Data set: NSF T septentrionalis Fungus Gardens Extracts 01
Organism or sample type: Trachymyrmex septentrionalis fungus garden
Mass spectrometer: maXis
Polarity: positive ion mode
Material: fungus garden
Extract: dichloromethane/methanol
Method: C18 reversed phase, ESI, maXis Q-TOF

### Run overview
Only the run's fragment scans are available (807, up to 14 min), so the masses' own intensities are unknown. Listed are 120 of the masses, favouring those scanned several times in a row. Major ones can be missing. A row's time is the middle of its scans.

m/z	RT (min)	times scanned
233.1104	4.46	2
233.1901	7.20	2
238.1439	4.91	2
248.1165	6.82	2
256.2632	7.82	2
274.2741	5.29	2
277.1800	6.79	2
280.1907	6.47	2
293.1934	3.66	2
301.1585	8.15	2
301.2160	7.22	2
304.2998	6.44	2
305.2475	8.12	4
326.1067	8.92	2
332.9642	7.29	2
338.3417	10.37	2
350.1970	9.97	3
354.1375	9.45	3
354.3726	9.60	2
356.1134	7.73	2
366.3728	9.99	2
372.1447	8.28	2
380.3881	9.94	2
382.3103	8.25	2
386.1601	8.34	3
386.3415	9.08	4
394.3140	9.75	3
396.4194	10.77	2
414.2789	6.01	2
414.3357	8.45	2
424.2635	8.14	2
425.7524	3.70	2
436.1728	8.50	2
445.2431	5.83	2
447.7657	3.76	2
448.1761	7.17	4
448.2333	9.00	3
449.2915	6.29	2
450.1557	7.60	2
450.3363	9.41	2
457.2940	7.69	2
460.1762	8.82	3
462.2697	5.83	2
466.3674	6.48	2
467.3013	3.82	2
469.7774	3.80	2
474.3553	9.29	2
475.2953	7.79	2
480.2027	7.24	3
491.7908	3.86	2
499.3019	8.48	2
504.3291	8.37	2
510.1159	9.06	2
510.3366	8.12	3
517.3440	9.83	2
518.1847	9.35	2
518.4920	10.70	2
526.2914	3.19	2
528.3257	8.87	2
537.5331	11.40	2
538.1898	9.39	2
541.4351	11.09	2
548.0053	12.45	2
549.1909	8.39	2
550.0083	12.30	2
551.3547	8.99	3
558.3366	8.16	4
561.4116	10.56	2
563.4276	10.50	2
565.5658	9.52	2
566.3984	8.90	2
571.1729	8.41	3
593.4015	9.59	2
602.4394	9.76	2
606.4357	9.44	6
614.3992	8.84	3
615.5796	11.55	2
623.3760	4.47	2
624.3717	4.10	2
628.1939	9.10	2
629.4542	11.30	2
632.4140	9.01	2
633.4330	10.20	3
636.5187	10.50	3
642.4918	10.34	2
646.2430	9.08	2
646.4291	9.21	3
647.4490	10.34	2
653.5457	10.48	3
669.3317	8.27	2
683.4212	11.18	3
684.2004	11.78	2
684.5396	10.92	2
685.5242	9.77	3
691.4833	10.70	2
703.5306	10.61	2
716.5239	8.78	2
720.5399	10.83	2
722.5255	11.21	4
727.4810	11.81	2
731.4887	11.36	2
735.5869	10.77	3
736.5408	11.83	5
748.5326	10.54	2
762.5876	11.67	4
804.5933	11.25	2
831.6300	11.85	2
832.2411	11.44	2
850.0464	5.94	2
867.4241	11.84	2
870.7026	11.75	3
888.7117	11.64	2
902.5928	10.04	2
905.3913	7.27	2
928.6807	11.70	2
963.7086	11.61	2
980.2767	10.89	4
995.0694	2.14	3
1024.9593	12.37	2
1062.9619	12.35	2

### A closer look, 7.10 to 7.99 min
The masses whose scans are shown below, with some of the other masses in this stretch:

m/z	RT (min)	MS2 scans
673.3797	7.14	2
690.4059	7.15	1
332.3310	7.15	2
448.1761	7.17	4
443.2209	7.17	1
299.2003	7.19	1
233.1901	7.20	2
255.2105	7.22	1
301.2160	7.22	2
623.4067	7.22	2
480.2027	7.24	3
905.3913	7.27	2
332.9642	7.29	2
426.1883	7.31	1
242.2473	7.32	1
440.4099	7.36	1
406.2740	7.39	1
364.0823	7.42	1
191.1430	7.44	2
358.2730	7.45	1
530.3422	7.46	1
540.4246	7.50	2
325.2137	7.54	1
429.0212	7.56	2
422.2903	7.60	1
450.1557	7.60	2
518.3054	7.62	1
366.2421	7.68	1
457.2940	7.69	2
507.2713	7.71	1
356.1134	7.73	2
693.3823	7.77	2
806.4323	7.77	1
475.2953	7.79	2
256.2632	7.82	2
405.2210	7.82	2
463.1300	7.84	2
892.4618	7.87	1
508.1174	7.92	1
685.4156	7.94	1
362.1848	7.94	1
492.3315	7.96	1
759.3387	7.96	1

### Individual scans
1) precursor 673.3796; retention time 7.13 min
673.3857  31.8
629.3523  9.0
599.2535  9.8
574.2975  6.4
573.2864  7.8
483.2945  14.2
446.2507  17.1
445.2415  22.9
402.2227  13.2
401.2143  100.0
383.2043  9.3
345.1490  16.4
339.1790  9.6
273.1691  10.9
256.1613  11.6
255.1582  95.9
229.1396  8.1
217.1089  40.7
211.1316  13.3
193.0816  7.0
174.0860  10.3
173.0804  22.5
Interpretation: The ion is C34H57O13+. Another ion of the same compound would help confirm this. Confidence 0.93.
Peak assignments:
  173.0804: C8H13O4+
  255.1582: C14H23O4+
  273.1691: C14H25O5+
  339.1790: C18H27O6+
  345.1490: C23H21O3+
  383.2043: C20H31O7+
  402.2227: C20H34O8+•
  445.2415: C22H37O9+
  446.2507: C22H38O9+•
  483.2945: C26H43O8+
  629.3523: C32H53O12+ (C2H4O lost)
  673.3857: C34H57O13+ precursor

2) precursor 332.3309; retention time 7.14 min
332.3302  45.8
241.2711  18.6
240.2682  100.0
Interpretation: Tentatively Benzyl-dimethyl-tetradecylammonium, CCCCCCCCCCCCCC[N+](C)(C)Cc1ccccc1 or a related isomer (C23H42N, [M]+). A better scan would help confirm this. Confidence 0.62.
Peak assignments:
  240.2682: C16H34N+ (C7H8 lost)
  332.3302: C23H42N+ precursor
Ranked candidates for C23H42N [M]+:
  Benzyl-dimethyl-tetradecylammonium, CCCCCCCCCCCCCC[N+](C)(C)Cc1ccccc1 44%
  not listed 56%

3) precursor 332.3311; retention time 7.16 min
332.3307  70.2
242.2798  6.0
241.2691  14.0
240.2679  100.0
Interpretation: [M]+ of C23H42N; probably Benzyl-dimethyl-tetradecylammonium, CCCCCCCCCCCCCC[N+](C)(C)Cc1ccccc1 or a near isomer. A better scan would help confirm this. Confidence 0.71.
Peak assignments:
  240.2679: C16H34N+ (C7H8 lost)
  332.3307: C23H42N+ precursor

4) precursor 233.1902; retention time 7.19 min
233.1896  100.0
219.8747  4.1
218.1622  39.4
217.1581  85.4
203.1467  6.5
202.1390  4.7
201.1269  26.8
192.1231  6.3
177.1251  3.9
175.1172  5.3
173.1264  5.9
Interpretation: C16H25O+; most likely C16H24O as [M+H]+. No structure assigned. A better scan would help confirm this. Confidence 0.75.
Peak assignments:
  217.1581: C15H21O+ (CH4 lost)
  233.1896: C16H25O+ precursor

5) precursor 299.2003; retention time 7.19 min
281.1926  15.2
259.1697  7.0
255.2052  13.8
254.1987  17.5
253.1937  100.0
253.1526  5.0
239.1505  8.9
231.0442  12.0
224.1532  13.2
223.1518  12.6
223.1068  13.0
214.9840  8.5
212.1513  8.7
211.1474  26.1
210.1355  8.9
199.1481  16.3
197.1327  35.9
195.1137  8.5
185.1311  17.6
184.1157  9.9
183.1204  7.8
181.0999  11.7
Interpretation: The ion is C20H27O2+. A better scan would help confirm this. Confidence 0.97.
Peak assignments:
  197.1327: C15H17+
  199.1481: C15H19+
  211.1474: C16H19+ (C4H8O2 lost)
  253.1937: C19H25+ (CH2O2 lost)
  259.1697: C17H23O2+ (C3H4 lost)

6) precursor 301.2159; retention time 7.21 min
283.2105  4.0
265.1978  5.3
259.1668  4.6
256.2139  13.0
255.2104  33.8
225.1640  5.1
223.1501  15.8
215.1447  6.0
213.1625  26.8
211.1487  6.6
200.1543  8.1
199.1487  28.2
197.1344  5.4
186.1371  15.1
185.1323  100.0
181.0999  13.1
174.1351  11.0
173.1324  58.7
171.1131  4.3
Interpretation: The ion is C20H29O2+. A better scan would help confirm this. Confidence 0.97.
Peak assignments:
  173.1324: C13H17+
  185.1323: C14H17+
  199.1487: C15H19+
  211.1487: C16H19+ (C4H10O2 lost)
  225.1640: C17H21+ (C3H8O2 lost)
  255.2104: C19H27+ (CH2O2 lost)
Ranked candidates for C20H28O2 [M+H]+:
  dehydroabietic acid, CC(C)c1ccc2c(c1)CCC1C(C)(C(=O)O)CCCC21C 9%
  CC(C)c1ccc2c(c1)CCC1C(C)(OC=O)CCCC21C 5%
  C=C1CC2C1CC=C1C2CCC2C(C)(C(=O)O)CCCC12C 3%
  not listed 83%

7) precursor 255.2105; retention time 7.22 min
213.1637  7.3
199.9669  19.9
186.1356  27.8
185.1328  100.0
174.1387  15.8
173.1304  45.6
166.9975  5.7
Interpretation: Tentative composition C19H27+. May be an in-source fragment.

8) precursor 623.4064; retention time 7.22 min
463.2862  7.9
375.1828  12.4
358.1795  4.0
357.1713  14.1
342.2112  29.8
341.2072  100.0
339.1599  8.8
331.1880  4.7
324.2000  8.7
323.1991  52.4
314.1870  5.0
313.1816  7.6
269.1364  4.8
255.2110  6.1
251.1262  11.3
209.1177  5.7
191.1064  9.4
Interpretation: The ion is C40H56NaO4+. A better scan would help confirm this. Confidence 0.93.
Peak assignments:
  191.1064: C12H15O2+
  209.1177: C12H17O3+
  251.1262: C12H20NaO4+
  255.2110: C19H27+
  331.1880: C18H28NaO4+
  339.1599: C21H23O4+
  341.2072: C20H30NaO3+

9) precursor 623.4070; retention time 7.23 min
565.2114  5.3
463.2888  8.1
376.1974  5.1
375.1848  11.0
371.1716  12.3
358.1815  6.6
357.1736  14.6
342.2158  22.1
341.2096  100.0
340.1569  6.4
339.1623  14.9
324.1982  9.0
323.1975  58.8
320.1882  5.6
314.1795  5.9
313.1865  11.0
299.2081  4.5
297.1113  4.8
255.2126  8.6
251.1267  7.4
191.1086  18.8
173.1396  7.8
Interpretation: The ion is C40H56NaO4+. A better scan would help confirm this. Confidence 0.93.
Peak assignments:
  251.1267: C14H19O4+
  297.1113: C18H17O4+
  323.1975: C20H28NaO2+

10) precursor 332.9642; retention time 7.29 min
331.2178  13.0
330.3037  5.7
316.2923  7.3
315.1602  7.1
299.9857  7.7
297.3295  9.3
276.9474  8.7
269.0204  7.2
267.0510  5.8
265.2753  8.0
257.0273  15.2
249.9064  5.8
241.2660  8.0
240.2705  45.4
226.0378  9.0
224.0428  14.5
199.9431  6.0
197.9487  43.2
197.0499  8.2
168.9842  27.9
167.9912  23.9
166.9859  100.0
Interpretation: Likely inorganic or metal-containing ion. A better scan would help confirm this. Confidence 0.68.

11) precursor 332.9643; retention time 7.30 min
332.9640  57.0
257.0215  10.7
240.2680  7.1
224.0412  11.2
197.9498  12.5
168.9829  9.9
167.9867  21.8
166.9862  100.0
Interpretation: Likely inorganic or metal-containing ion. Confidence 0.80.

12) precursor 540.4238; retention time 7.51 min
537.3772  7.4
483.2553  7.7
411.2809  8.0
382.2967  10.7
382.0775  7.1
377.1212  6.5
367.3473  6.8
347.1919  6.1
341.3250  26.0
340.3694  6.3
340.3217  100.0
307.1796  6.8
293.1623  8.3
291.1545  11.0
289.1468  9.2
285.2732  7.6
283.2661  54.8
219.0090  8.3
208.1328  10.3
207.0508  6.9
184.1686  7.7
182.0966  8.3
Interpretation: Tentative composition C31H58NO6+. A better scan would help confirm this. Confidence 0.80.
Peak assignments:
  182.0966: C13H12N+
  184.1686: C11H22NO+
  208.1328: C12H18NO2+
  340.3217: C21H42NO2+
  382.2967: C22H40NO4+

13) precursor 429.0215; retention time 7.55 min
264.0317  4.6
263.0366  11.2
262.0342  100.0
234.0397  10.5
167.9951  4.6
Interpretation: Tentative formulas, best first: C10H15N4O11P2+ 0.17.

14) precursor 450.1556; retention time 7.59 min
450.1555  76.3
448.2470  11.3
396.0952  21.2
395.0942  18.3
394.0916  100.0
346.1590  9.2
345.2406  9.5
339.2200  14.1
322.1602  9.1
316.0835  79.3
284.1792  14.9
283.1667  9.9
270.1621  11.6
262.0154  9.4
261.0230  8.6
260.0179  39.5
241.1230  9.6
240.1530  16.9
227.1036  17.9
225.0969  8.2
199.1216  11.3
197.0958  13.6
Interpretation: Tentative composition C26H28NO2S2+. Confidence 0.71.
Peak assignments:
  197.0958: C14H13O+
  241.1230: C16H17O2+
  270.1621: C18H22O2+•
  316.0835: C17H18NOS2+
  322.1602: C24H20N+
  346.1590: C26H20N+
  394.0916: C22H20NO2S2+ (C4H8 lost)
  450.1555: C26H28NO2S2+ precursor

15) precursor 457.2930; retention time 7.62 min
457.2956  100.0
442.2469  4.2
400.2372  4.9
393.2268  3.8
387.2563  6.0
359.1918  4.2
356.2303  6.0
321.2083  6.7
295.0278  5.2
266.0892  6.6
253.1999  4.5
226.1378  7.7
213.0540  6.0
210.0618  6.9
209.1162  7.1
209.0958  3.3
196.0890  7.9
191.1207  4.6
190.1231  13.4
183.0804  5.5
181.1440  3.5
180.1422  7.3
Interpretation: Tentative composition C28H41O5+. A better scan would help confirm this.

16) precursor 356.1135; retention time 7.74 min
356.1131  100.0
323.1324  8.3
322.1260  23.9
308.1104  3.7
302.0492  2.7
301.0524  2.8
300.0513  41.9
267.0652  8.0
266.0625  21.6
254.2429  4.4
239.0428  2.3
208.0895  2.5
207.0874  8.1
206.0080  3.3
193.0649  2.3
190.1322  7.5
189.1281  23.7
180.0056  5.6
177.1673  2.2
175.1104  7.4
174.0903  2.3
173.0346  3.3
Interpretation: C20H22NOS2+; most likely C20H21NOS2 as [M+H]+. No structure assigned. Confidence 0.84.
Peak assignments:
  174.0903: C11H12NO+
  180.0056: C9H8S2+•
  189.1281: C13H17O+
  193.0649: C14H9O+
  266.0625: C16H12NOS+ (C4H10S lost)
  300.0513: C16H14NOS2+ (C4H8 lost)
  308.1104: C19H18NOS+ (CH4S lost)
  322.1260: C20H20NOS+ (H2S lost)
  323.1324: C20H21NOS+•
  356.1131: C20H22NOS2+ precursor

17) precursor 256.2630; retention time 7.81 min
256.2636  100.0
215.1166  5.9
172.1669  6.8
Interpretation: Tentative composition C16H34NO+. A better scan would help confirm this.

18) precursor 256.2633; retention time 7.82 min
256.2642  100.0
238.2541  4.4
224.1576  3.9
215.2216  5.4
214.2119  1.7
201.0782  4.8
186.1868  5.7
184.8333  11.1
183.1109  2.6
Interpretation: Tentative composition C16H34NO+.

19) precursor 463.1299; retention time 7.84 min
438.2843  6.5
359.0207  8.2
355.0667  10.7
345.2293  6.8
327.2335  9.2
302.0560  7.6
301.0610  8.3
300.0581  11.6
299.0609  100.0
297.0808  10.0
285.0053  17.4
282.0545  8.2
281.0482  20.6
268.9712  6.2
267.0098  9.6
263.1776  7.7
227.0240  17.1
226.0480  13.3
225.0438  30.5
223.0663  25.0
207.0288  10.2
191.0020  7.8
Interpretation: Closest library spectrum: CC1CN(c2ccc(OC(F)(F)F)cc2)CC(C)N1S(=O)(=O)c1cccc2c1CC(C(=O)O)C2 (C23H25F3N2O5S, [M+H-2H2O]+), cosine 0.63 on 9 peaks; too weak to name it.

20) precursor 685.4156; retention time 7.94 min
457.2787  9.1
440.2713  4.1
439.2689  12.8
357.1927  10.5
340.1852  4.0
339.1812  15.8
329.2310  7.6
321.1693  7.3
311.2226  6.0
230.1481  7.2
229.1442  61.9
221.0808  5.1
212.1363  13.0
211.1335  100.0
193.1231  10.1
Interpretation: Tentative composition C36H61O12+. Confidence 0.75.
Peak assignments:
  193.1231: C12H17O2+
  211.1335: C12H19O3+
  221.0808: C12H13O4+
  229.1442: C12H21O4+
  311.2226: C18H31O4+
  321.1693: C18H25O5+
  329.2310: C18H33O5+
  339.1812: C18H27O6+
  439.2689: C24H39O7+
  457.2787: C24H41O8+

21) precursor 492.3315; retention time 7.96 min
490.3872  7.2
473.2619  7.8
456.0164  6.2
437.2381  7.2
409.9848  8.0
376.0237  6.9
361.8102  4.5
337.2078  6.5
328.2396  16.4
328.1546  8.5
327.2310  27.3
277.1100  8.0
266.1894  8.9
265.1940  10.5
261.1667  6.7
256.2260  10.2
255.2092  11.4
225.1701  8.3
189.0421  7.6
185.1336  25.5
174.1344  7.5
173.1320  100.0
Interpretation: Tentative composition C28H46NO6+. Confidence 0.81.
Peak assignments:
  173.1320: C13H17+
  256.2260: C15H30NO2+
  265.1940: C20H25+
  266.1894: C19H24N+
  327.2310: C22H31O2+
  328.2396: C22H32O2+•

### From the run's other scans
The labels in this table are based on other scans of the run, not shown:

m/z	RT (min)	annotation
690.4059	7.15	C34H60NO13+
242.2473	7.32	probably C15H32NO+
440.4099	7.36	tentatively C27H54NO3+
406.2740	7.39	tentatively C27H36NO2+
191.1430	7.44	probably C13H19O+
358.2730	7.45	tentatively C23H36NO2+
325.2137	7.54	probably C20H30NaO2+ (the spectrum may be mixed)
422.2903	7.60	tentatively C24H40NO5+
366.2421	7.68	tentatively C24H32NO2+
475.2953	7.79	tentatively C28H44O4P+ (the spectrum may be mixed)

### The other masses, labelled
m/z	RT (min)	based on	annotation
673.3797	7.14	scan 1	probably C34H57O13+
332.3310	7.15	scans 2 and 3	likely Benzyl-dimethyl-tetradecylammonium or an isomer, C23H42N [M]+, usually a lab contaminant
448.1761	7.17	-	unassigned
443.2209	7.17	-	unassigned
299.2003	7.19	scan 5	probably C20H27O2+
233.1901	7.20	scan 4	probably C16H24O [M+H]+
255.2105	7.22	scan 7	tentatively C19H27+
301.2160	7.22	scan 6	probably C20H29O2+
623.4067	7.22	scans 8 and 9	probably C40H56NaO4+
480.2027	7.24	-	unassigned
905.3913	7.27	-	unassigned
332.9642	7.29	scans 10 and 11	probably an inorganic or metal-containing ion
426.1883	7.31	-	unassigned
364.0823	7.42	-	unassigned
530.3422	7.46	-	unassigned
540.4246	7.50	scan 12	tentatively C31H58NO6+
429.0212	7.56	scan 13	unassigned
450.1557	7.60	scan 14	tentatively C26H28NO2S2+
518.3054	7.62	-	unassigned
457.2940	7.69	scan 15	tentatively C28H41O5+
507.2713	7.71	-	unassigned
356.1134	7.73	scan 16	probably C20H21NOS2 [M+H]+
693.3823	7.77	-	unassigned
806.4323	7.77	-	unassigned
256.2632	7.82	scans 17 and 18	tentatively C16H34NO+
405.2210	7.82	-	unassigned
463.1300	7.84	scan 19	unassigned
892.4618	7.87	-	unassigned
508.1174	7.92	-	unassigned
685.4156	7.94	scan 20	tentatively C36H61O12+
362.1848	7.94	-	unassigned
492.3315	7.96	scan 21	tentatively C28H46NO6+
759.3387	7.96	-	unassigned